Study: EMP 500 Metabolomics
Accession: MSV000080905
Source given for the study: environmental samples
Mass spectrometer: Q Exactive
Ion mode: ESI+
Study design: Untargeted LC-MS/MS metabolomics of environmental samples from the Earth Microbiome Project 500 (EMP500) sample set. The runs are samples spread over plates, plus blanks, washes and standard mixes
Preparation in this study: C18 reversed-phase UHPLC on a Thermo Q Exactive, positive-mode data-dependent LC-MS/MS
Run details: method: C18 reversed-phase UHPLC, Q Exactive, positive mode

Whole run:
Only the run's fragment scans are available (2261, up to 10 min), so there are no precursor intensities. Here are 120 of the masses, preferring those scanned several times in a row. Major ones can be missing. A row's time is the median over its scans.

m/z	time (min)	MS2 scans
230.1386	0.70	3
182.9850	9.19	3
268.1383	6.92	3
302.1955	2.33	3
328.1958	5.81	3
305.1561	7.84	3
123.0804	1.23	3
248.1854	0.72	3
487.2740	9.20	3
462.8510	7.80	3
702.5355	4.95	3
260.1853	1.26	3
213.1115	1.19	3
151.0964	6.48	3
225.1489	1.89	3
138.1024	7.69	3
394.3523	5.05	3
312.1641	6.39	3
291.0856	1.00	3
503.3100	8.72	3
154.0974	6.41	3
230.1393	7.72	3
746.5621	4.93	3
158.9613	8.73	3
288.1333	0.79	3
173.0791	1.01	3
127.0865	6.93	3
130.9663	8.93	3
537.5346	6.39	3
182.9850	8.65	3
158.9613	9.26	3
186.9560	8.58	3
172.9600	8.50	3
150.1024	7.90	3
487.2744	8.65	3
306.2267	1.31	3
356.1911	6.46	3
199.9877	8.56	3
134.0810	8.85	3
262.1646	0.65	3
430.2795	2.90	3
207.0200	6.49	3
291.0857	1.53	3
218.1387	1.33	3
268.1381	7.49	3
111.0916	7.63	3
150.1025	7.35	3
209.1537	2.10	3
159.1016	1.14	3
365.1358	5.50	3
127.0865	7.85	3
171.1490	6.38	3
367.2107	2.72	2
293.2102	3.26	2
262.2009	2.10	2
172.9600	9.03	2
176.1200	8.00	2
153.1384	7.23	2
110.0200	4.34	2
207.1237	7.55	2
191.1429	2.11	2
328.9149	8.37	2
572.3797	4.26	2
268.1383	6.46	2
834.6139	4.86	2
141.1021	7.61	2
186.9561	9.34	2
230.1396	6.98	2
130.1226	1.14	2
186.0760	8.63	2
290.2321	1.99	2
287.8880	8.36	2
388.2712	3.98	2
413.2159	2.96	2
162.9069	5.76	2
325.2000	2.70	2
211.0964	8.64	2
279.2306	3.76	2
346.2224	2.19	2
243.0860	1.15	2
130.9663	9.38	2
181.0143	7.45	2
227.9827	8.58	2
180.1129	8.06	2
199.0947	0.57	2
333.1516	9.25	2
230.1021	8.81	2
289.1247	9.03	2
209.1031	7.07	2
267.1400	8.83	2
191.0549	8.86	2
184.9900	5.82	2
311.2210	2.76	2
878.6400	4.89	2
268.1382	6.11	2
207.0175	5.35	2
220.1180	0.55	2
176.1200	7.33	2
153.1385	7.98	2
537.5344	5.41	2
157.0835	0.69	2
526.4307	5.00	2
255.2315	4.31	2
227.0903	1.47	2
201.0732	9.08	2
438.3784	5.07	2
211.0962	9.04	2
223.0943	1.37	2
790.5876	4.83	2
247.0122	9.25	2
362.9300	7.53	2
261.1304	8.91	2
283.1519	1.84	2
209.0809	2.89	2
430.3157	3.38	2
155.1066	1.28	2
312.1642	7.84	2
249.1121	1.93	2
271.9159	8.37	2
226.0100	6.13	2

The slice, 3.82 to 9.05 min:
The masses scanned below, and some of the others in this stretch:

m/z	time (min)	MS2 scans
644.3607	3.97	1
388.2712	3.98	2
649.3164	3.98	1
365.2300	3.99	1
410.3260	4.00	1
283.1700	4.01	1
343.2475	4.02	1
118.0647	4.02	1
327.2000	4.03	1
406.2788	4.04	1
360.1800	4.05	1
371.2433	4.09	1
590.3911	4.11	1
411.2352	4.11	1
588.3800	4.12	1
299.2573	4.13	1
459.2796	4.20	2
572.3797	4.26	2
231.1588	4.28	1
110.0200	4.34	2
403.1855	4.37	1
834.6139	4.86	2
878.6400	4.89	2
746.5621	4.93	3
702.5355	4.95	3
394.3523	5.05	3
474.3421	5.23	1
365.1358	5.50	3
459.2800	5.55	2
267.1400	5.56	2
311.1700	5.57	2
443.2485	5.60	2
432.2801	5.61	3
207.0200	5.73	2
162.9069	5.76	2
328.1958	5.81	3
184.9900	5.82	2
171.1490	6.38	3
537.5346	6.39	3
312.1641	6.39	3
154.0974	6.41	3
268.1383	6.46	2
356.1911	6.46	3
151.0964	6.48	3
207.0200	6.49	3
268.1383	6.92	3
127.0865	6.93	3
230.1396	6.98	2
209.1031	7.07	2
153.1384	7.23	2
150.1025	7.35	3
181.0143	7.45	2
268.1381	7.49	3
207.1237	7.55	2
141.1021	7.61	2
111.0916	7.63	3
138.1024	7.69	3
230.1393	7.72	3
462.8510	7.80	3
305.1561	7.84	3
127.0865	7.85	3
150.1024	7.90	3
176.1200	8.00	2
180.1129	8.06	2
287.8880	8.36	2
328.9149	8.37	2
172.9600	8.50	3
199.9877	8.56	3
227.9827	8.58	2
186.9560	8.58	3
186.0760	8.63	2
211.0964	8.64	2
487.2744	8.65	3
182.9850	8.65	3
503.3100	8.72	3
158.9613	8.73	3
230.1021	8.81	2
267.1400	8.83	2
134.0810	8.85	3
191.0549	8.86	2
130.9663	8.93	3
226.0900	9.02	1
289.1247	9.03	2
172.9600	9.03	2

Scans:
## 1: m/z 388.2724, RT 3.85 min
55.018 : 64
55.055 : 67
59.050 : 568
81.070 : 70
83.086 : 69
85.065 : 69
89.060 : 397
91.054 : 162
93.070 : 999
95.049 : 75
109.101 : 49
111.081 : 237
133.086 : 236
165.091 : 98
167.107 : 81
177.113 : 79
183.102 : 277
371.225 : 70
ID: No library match. No formula scored well. Small ions: 133.086 C6H13O3+, 111.081 C7H11O+, 95.049 C6H7O+, 93.070 C7H9+, 91.054 C7H7+, 89.060 C4H9O2+, 85.065 C5H9O+, 83.086 C6H11+, 81.070 C6H9+, 59.050 C3H7O+, 55.055 C4H7+, 55.018 C3H3O+. Commonly read as 133.086 (polyethylene glycol unit), 91.054 (benzyl or tropylium), 89.060 (polyethylene glycol unit), though other structures fit.

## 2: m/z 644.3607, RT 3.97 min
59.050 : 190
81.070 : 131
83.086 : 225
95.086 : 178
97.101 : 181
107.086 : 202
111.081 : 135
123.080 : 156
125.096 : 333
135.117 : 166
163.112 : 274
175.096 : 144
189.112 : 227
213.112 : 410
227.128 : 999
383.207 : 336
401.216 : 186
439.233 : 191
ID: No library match. Candidate ion formulas, none certain: C32H54NO12+ 0.12. Small ions: 135.117 C10H15+, 125.096 C8H13O+, 111.081 C7H11O+, 107.086 C8H11+, 97.101 C7H13+, 95.086 C7H11+, 83.086 C6H11+, 81.070 C6H9+, 59.050 C3H7O+.

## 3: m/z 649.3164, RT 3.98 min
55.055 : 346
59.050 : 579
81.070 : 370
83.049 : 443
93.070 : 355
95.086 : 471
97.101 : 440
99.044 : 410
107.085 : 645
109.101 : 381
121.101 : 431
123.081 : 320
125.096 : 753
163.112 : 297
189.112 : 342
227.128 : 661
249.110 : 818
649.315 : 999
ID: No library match. Candidate ion formulas, none certain: C32H50NaO12+ 0.10. Small ions: 123.081 C8H11O+, 121.101 C9H13+, 109.101 C8H13+, 107.085 C8H11+, 99.044 C5H7O2+, 97.101 C7H13+, 95.086 C7H11+, 93.070 C7H9+, 83.049 C5H7O+, 81.070 C6H9+, 59.050 C3H7O+, 55.055 C4H7+.

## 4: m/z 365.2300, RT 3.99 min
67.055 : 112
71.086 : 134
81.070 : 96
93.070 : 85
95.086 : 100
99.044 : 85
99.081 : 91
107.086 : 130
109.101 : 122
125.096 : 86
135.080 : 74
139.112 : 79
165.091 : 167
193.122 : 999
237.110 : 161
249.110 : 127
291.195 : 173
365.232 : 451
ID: Ion formula probably C21H33O5+. A better scan would help confirm this.
Assigned peaks: 67.055 C5H7+; 71.086 C5H11+; 81.070 C6H9+; 93.070 C7H9+; 95.086 C7H11+; 99.044 C5H7O2+; 99.081 C6H11O+; 107.086 C8H11+; 109.101 C8H13+; 125.096 C8H13O+; 135.080 C9H11O+; 139.112 C9H15O+; 165.091 C10H13O2+; 193.122 C12H17O2+; 291.195 C18H27O3+ (loss of C3H6O2); 365.232 precursor

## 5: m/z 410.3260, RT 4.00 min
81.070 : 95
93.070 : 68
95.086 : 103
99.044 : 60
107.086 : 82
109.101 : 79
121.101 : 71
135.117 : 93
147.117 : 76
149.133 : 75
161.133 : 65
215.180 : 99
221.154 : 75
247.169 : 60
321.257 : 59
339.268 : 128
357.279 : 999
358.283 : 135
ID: [M+NH4]+ of C24H40O4; probably Deoxycholic acid, CC(CCC(=O)O)C1CCC2C3CCC4CC(O)CCC4(C)C3CC(O)C12C or a near isomer. Likely class: Steroids and steroid derivatives.
Possible structures for C24H40O4 [M+NH4]+ (probability): Deoxycholic acid, CC(CCC(=O)O)C1CCC2C3CCC4CC(O)CCC4(C)C3CC(O)C12C (41%); Hyodeoxycholic acid, CC(CCC(=O)O)C1CCC2C3CC(O)C4CC(O)CCC4(C)C3CCC12C (8%); ChenoDeoxyCholic acid, CC(CCC(=O)O)C1CCC2C3C(O)CC4CC(O)CCC4(C)C3CCC12C (8%); CC(CCC(=O)O)C1CCC2C3CCC4CC(O)CCC4(C)C3C(O)CC12C (4%); 11beta,12beta-Dihydroxy-5beta-cholan-24-oic Acid, CC(CCC(=O)O)C1CCC2C3CCC4CCCCC4(C)C3C(O)C(O)C12C (4%); not listed (35%)
Assigned peaks: 81.070 C6H9+; 93.070 C7H9+; 95.086 C7H11+; 99.044 C5H7O2+; 107.086 C8H11+; 109.101 C8H13+; 121.101 C9H13+; 135.117 C10H15+; 147.117 C11H15+; 149.133 C11H17+; 161.133 C12H17+; 215.180 C16H23+; 221.154 C14H21O2+; 321.257 C24H33+; 339.268 C24H35O+; 357.279 C24H37O2+ (loss of 2 H2O + NH3)

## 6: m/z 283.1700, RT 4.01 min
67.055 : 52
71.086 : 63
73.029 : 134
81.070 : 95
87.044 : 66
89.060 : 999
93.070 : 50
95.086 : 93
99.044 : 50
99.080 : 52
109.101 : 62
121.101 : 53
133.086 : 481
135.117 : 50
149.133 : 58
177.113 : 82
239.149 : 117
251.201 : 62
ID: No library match. No formula scored well. Small ions: 149.133 C11H17+, 121.101 C9H13+, 109.101 C8H13+, 95.086 C7H11+, 93.070 C7H9+, 89.060 C4H9O2+, 87.044 C4H7O2+, 81.070 C6H9+, 73.029 C3H5O2+, 71.086 C5H11+, 67.055 C5H7+. Commonly read as 89.060 (polyethylene glycol unit), though other structures fit.

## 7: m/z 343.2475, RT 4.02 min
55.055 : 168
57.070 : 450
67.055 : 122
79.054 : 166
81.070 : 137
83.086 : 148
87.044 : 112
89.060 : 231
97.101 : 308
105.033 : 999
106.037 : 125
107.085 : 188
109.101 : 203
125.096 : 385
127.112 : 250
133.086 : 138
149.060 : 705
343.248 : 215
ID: Likely formula C19H34O5 ([M+H]+, ion C19H35O5+).
Assigned peaks: 55.055 C4H7+; 57.070 C4H9+; 67.055 C5H7+; 79.054 C6H7+; 81.070 C6H9+; 83.086 C6H11+; 87.044 C4H7O2+; 97.101 C7H13+; 105.033 C7H5O+; 107.085 C8H11+; 109.101 C8H13+; 125.096 C8H13O+; 127.112 C8H15O+; 149.060 C9H9O2+; 343.248 precursor

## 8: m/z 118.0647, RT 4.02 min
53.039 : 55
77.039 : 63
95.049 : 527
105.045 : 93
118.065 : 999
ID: Ion formula probably C8H8N+.

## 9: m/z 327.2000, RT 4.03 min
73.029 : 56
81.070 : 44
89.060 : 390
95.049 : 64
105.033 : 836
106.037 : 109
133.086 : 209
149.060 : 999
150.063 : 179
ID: Likely heptaethylene glycol, OCCOCCOCCOCCOCCOCCOCCO (C14H30O8, [M+H]+). Likely class: Organooxygen compounds. A better scan would help confirm this.
Possible structures for C14H30O8 [M+H]+ (probability): heptaethylene glycol, OCCOCCOCCOCCOCCOCCOCCO (81%); not listed (19%)
Assigned peaks: 73.029 C3H5O2+; 81.070 C6H9+; 89.060 C4H9O2+ (*CCOCCO); 95.049 C6H7O+; 105.033 C7H5O+; 133.086 C6H13O3+ (*CCOCCOCCO); 149.060 C9H9O2+

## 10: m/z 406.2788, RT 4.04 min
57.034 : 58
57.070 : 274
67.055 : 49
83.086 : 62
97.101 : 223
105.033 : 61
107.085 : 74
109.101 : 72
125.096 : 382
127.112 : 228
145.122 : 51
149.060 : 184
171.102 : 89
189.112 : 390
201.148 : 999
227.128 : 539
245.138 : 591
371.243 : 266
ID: Ion formula probably C20H40NO7+.
Assigned peaks: 57.034 C3H5O+; 57.070 C4H9+; 67.055 C5H7+; 83.086 C6H11+; 97.101 C7H13+; 105.033 C7H5O+; 107.085 C8H11+; 109.101 C8H13+; 125.096 C8H13O+; 127.112 C8H15O+; 145.122 C8H17O2+; 149.060 C9H9O2+; 171.102 C9H15O3+; 189.112 C9H17O4+; 201.148 C11H21O3+; 245.138 C12H21O5+; 371.243 C20H35O6+ (loss of H2O + NH3)

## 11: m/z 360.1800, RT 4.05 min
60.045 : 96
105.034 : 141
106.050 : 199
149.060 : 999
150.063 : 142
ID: Ion formula probably C20H26NO5+.
Assigned peaks: 60.045 C2H6NO+; 105.034 C7H5O+; 106.050 C3H8NO3+; 149.060 C9H9O2+

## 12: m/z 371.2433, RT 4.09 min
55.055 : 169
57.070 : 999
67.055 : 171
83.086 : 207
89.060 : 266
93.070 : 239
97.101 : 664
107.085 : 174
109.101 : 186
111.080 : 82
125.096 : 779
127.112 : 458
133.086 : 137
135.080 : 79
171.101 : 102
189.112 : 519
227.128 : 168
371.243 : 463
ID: Ion formula probably C20H35O6+.
Assigned peaks: 55.055 C4H7+; 57.070 C4H9+; 67.055 C5H7+; 83.086 C6H11+; 89.060 C4H9O2+; 93.070 C7H9+; 97.101 C7H13+; 107.085 C8H11+; 109.101 C8H13+; 111.080 C7H11O+; 125.096 C8H13O+; 127.112 C8H15O+; 133.086 C6H13O3+; 135.080 C9H11O+; 171.101 C9H15O3+; 189.112 C9H17O4+; 227.128 C12H19O4+; 371.243 precursor

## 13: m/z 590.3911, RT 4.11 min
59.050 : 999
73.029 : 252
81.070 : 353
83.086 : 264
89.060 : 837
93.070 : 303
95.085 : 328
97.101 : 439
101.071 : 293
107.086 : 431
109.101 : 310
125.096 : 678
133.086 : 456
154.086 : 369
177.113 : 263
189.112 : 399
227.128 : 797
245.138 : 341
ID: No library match. Candidate ion formulas, none certain: C30H56NO10+ 0.32. Small ions: 109.101 C8H13+, 107.086 C8H11+, 101.071 C4H9N2O+, 97.101 C7H13+, 95.085 C7H11+, 93.070 C7H9+, 89.060 C4H9O2+, 83.086 C6H11+, 81.070 C6H9+, 73.029 C3H5O2+, 59.050 C3H7O+. Commonly read as 89.060 (polyethylene glycol unit), though other structures fit.

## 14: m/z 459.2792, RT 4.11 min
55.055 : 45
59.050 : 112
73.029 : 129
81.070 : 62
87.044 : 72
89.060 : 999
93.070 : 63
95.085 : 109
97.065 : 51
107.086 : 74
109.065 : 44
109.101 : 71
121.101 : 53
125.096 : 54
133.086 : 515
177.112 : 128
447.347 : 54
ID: [M+H]+ of C20H42O11; best candidate, uncertain: decaethylene glycol, OCCOCCOCCOCCOCCOCCOCCOCCOCCOCCO. Likely class: Organooxygen compounds.
Possible structures for C20H42O11 [M+H]+ (probability): decaethylene glycol, OCCOCCOCCOCCOCCOCCOCCOCCOCCOCCO (62%); not listed (38%)
Assigned peaks: 55.055 C4H7+; 59.050 C3H7O+; 73.029 C3H5O2+; 81.070 C6H9+; 87.044 C4H7O2+; 89.060 C4H9O2+; 93.070 C7H9+; 95.085 C7H11+; 97.065 C6H9O+; 107.086 C8H11+; 109.065 C7H9O+; 109.101 C8H13+; 121.101 C9H13+; 125.096 C8H13O+; 133.086 C6H13O3+; 177.112 C8H17O4+

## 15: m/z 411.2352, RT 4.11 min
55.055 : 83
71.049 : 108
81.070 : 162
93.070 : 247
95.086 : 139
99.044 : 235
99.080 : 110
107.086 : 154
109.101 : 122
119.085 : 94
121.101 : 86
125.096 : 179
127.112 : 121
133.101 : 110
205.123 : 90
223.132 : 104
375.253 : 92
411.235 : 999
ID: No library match. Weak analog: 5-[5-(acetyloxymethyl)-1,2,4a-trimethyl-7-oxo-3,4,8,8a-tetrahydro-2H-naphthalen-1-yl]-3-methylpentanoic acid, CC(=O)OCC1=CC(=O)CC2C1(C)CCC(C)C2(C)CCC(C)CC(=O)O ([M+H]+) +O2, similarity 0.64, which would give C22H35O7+. Candidate ion formulas, none certain: C22H35O7+ 0.22. Small ions: 133.101 C10H13+, 125.096 C8H13O+, 121.101 C9H13+, 119.085 C9H11+, 109.101 C8H13+, 107.086 C8H11+, 99.044 C5H7O2+, 95.086 C7H11+, 93.070 C7H9+, 81.070 C6H9+, 71.049 C4H7O+, 55.055 C4H7+.

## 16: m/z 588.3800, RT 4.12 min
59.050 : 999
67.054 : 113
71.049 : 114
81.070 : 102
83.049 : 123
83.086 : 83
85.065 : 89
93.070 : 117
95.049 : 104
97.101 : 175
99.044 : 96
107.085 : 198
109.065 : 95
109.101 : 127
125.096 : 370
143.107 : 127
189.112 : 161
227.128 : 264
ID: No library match. Candidate ion formulas, none certain: C34H55NO5P+ 0.23. Small ions: 143.107 C8H15O2+, 109.101 C8H13+, 107.085 C8H11+, 97.101 C7H13+, 95.049 C6H7O+, 93.070 C7H9+, 83.086 C6H11+, 83.049 C5H7O+, 81.070 C6H9+, 71.049 C4H7O+, 67.054 C5H7+, 59.050 C3H7O+.

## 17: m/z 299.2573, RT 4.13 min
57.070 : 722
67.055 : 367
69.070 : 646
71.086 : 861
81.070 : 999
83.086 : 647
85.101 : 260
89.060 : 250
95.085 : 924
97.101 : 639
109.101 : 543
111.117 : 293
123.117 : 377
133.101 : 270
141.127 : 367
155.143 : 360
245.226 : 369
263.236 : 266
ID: Likely formula C18H34O3 ([M+H]+, ion C18H35O3+). Likely class: Fatty Acyls.
Assigned peaks: 57.070 C4H9+; 67.055 C5H7+; 69.070 C5H9+; 71.086 C5H11+; 81.070 C6H9+; 83.086 C6H11+; 85.101 C6H13+; 95.085 C7H11+; 97.101 C7H13+; 109.101 C8H13+; 111.117 C8H15+; 123.117 C9H15+; 133.101 C10H13+; 141.127 C9H17O+; 155.143 C10H19O+; 245.226 C18H29+ (loss of 3 H2O); 263.236 C18H31O+ (loss of 2 H2O)

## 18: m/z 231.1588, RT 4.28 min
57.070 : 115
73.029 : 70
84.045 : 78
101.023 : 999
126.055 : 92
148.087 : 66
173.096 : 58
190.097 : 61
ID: [M+H]+ of C12H22O4; best candidate, uncertain: Dibutyl succinate, CCCCOC(=O)CCC(=O)OCCCC.
Possible structures for C12H22O4 [M+H]+ (probability): Dibutyl succinate, CCCCOC(=O)CCC(=O)OCCCC (55%); bis(2-methylpropyl) 2-methylpropanedioate, CC(C)COC(=O)C(C)C(=O)OCC(C)C (4%); not listed (41%)
Assigned peaks: 57.070 C4H9+; 73.029 C3H5O2+; 101.023 C4H5O3+

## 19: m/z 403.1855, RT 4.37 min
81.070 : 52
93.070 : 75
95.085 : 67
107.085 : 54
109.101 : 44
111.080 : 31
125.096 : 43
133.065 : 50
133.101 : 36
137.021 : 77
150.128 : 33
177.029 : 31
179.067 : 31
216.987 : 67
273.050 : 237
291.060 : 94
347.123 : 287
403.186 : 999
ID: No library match. Candidate ion formulas, none certain: C17H33NaO7P+ 0.09. Mass differences fit C4H8 to 347.123. Small ions: 150.128 C10H16N+, 133.101 C10H13+, 109.101 C8H13+, 107.085 C8H11+, 95.085 C7H11+, 93.070 C7H9+, 81.070 C6H9+.

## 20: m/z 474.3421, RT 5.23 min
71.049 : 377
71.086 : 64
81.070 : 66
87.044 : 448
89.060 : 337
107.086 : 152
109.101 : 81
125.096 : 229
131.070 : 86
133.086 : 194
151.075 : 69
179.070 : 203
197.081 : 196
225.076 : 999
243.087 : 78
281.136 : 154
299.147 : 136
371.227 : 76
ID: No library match. No formula scored well. Small ions: 131.070 C6H11O3+, 109.101 C8H13+, 107.086 C8H11+, 89.060 C4H9O2+, 87.044 C4H7O2+, 81.070 C6H9+, 71.086 C5H11+, 71.049 C4H7O+. Commonly read as 89.060 (polyethylene glycol unit), though other structures fit.

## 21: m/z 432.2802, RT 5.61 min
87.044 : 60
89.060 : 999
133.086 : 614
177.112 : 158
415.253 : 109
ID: Likely Nonaethylene glycol, OCCOCCOCCOCCOCCOCCOCCOCCOCCO (C18H38O10, [M+NH4]+). Likely class: Organooxygen compounds.
Possible structures for C18H38O10 [M+NH4]+ (probability): Nonaethylene glycol, OCCOCCOCCOCCOCCOCCOCCOCCOCCO (88%); not listed (12%)
Assigned peaks: 87.044 C4H7O2+; 89.060 C4H9O2+ (*CCOCCO); 133.086 C6H13O3+ (*CCOCCOCCO); 177.112 C8H17O4+ (*CCOCCOCCOCCO); 415.253 C18H39O10+ (loss of NH3)

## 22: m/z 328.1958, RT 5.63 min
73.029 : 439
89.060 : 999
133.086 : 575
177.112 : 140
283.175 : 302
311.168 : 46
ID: Likely O=COCCOCCOCCOCCOCCOCCO (C13H26O8, [M+NH4]+). Likely class: Carboxylic acids and derivatives.
Possible structures for C13H26O8 [M+NH4]+ (probability): O=COCCOCCOCCOCCOCCOCCO (75%); not listed (25%)
Assigned peaks: 73.029 C3H5O2+; 89.060 C4H9O2+ (*CCOCCO); 133.086 C6H13O3+ (*CCOCCOCCO); 177.112 C8H17O4+ (*CCOCCOCCOCCO); 283.175 C12H27O7+ (loss of CH3NO); 311.168 C13H27O8+ (loss of NH3)

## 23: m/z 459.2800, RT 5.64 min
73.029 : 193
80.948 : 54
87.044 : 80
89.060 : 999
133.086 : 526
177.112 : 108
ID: [M+H]+ of C20H42O11; best candidate, uncertain: decaethylene glycol, OCCOCCOCCOCCOCCOCCOCCOCCOCCOCCO. Likely class: Organooxygen compounds.
Possible structures for C20H42O11 [M+H]+ (probability): decaethylene glycol, OCCOCCOCCOCCOCCOCCOCCOCCOCCOCCO (67%); not listed (33%)
Assigned peaks: 73.029 C3H5O2+; 87.044 C4H7O2+; 89.060 C4H9O2+; 133.086 C6H13O3+; 177.112 C8H17O4+

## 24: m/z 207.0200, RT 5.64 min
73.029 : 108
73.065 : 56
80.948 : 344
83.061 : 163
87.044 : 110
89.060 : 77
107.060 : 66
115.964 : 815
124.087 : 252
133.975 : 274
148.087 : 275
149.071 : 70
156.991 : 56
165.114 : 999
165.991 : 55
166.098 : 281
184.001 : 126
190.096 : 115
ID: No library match. No formula scored well.

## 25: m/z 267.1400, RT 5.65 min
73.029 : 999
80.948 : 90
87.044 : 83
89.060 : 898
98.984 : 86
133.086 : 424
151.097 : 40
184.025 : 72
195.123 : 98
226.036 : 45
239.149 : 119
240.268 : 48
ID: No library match. No formula scored well. Small ions: 89.060 C4H9O2+, 87.044 C4H7O2+, 73.029 C3H5O2+. Commonly read as 89.060 (polyethylene glycol unit), though other structures fit.

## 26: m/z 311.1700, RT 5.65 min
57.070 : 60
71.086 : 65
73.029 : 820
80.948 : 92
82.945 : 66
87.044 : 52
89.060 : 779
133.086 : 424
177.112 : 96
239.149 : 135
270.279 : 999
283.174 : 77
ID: Ion formula probably C13H27O8+.
Assigned peaks: 57.070 C4H9+; 71.086 C5H11+; 73.029 C3H5O2+; 87.044 C4H7O2+; 89.060 C4H9O2+; 133.086 C6H13O3+; 177.112 C8H17O4+; 239.149 C10H23O6+ (loss of C3H4O2); 283.174 C12H27O7+ (loss of CO)

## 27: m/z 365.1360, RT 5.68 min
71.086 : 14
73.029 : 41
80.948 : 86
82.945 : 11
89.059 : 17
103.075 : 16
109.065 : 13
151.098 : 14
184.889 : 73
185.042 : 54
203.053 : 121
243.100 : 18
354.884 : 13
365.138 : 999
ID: Ion formula probably C20H22NaO5+. This ion alone may not settle the call.

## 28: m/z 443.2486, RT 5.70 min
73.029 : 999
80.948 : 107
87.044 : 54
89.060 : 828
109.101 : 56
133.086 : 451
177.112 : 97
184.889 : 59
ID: Likely formula C19H38O11 ([M+H]+, ion C19H39O11+).
Possible structures for C19H38O11 [M+H]+ (probability): O=COCCOCCOCCOCCOCCOCCOCCOCCOCCO (in silico) (17%); O=C(O)CCOCCOCCOCCOCCOCCOCCOCCOCCO (5%); not listed (78%)
Assigned peaks: 73.029 C3H5O2+; 87.044 C4H7O2+; 89.060 C4H9O2+; 109.101 C8H13+; 133.086 C6H13O3+; 177.112 C8H17O4+

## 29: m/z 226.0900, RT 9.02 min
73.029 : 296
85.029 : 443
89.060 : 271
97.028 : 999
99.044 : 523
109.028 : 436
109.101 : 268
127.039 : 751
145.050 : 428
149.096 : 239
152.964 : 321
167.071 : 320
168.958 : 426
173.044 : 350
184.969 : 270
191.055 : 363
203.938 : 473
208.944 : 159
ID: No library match. No formula scored well. Small ions: 109.101 C8H13+, 109.028 C6H5O2+, 89.060 C4H9O2+, 85.029 C4H5O2+, 73.029 C3H5O2+. Commonly read as 89.060 (polyethylene glycol unit), though other structures fit.

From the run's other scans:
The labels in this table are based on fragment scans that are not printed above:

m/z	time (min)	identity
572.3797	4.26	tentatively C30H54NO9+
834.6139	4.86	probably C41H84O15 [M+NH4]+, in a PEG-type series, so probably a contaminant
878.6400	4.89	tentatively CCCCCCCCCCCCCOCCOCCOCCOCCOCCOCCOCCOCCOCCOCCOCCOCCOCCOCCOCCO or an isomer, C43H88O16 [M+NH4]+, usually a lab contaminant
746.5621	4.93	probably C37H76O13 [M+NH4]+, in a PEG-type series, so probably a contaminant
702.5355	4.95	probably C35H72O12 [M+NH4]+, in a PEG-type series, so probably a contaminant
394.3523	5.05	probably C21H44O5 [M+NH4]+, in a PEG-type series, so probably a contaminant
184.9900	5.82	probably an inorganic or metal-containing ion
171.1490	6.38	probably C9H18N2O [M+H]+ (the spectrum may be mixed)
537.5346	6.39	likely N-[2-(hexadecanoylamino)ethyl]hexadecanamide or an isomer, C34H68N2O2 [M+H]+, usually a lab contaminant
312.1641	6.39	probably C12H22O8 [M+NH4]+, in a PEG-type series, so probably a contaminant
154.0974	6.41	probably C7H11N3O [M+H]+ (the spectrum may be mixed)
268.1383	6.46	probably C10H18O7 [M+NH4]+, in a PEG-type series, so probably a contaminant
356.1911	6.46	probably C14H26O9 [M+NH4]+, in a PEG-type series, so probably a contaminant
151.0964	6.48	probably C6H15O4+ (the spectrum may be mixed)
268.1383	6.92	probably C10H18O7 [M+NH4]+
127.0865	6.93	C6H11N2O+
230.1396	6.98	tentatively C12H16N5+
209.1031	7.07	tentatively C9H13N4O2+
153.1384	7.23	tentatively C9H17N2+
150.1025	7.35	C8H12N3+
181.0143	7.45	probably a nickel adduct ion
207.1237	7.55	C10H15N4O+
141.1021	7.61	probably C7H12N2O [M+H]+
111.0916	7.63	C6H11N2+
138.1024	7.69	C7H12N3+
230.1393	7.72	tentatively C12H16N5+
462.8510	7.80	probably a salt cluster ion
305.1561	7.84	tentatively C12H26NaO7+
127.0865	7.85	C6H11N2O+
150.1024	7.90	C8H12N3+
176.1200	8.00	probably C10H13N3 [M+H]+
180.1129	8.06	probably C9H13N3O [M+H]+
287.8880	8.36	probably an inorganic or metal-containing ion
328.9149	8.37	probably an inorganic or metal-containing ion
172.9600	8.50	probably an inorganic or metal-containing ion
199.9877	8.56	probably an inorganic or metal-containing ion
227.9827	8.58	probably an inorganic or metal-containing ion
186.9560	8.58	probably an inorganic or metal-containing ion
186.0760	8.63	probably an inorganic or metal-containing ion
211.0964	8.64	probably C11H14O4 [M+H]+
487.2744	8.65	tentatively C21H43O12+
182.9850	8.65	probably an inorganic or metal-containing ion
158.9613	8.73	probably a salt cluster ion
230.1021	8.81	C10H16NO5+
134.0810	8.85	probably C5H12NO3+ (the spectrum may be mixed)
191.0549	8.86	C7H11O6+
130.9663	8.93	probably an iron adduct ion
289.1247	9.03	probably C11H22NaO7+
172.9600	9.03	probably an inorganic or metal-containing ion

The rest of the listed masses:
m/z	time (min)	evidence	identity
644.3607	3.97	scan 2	unknown
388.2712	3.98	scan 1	unknown
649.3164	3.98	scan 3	unknown
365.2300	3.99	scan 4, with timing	tentatively C21H33O5+, though it may just be [M+Na]+ of the molecule that gives 343.2475 (C19H34O5)
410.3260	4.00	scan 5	likely Deoxycholic acid or an isomer, C24H40O4 [M+NH4]+
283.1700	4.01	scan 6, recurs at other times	unknown (perhaps background, or a peak's tail)
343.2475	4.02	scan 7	probably C19H34O5 [M+H]+
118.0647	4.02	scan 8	tentatively C8H8N+
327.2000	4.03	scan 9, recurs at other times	likely heptaethylene glycol, C14H30O8 [M+H]+, usually a lab contaminant (perhaps background, or a peak's tail)
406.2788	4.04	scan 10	tentatively C20H40NO7+
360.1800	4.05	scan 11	tentatively C20H26NO5+
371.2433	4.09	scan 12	tentatively C20H35O6+
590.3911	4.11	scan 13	unknown
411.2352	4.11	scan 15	unknown
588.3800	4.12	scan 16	unknown
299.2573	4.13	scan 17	probably C18H34O3 [M+H]+
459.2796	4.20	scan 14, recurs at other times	tentatively decaethylene glycol, C20H42O11 [M+H]+, usually a lab contaminant (perhaps background, or a peak's tail)
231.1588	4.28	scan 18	tentatively Dibutyl succinate, C12H22O4 [M+H]+, usually a lab contaminant
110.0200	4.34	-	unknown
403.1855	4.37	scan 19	unknown
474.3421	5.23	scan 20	unknown
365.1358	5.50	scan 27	tentatively C20H22NaO5+
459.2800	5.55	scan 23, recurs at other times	tentatively decaethylene glycol, C20H42O11 [M+H]+, usually a lab contaminant (perhaps background, or a peak's tail)
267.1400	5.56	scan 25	unknown
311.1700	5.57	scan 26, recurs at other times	tentatively C13H27O8+ (perhaps background, or a peak's tail)
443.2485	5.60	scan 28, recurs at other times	probably C19H38O11 [M+H]+ (perhaps background, or a peak's tail)
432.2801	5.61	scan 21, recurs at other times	likely Nonaethylene glycol, C18H38O10 [M+NH4]+, usually a lab contaminant (perhaps background, or a peak's tail)
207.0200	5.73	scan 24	unknown
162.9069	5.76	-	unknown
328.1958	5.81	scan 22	likely O=COCCOCCOCCOCCOCCOCCO, C13H26O8 [M+NH4]+, usually a lab contaminant
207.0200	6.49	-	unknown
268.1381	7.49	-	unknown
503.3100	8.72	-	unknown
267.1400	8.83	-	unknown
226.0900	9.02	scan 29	unknown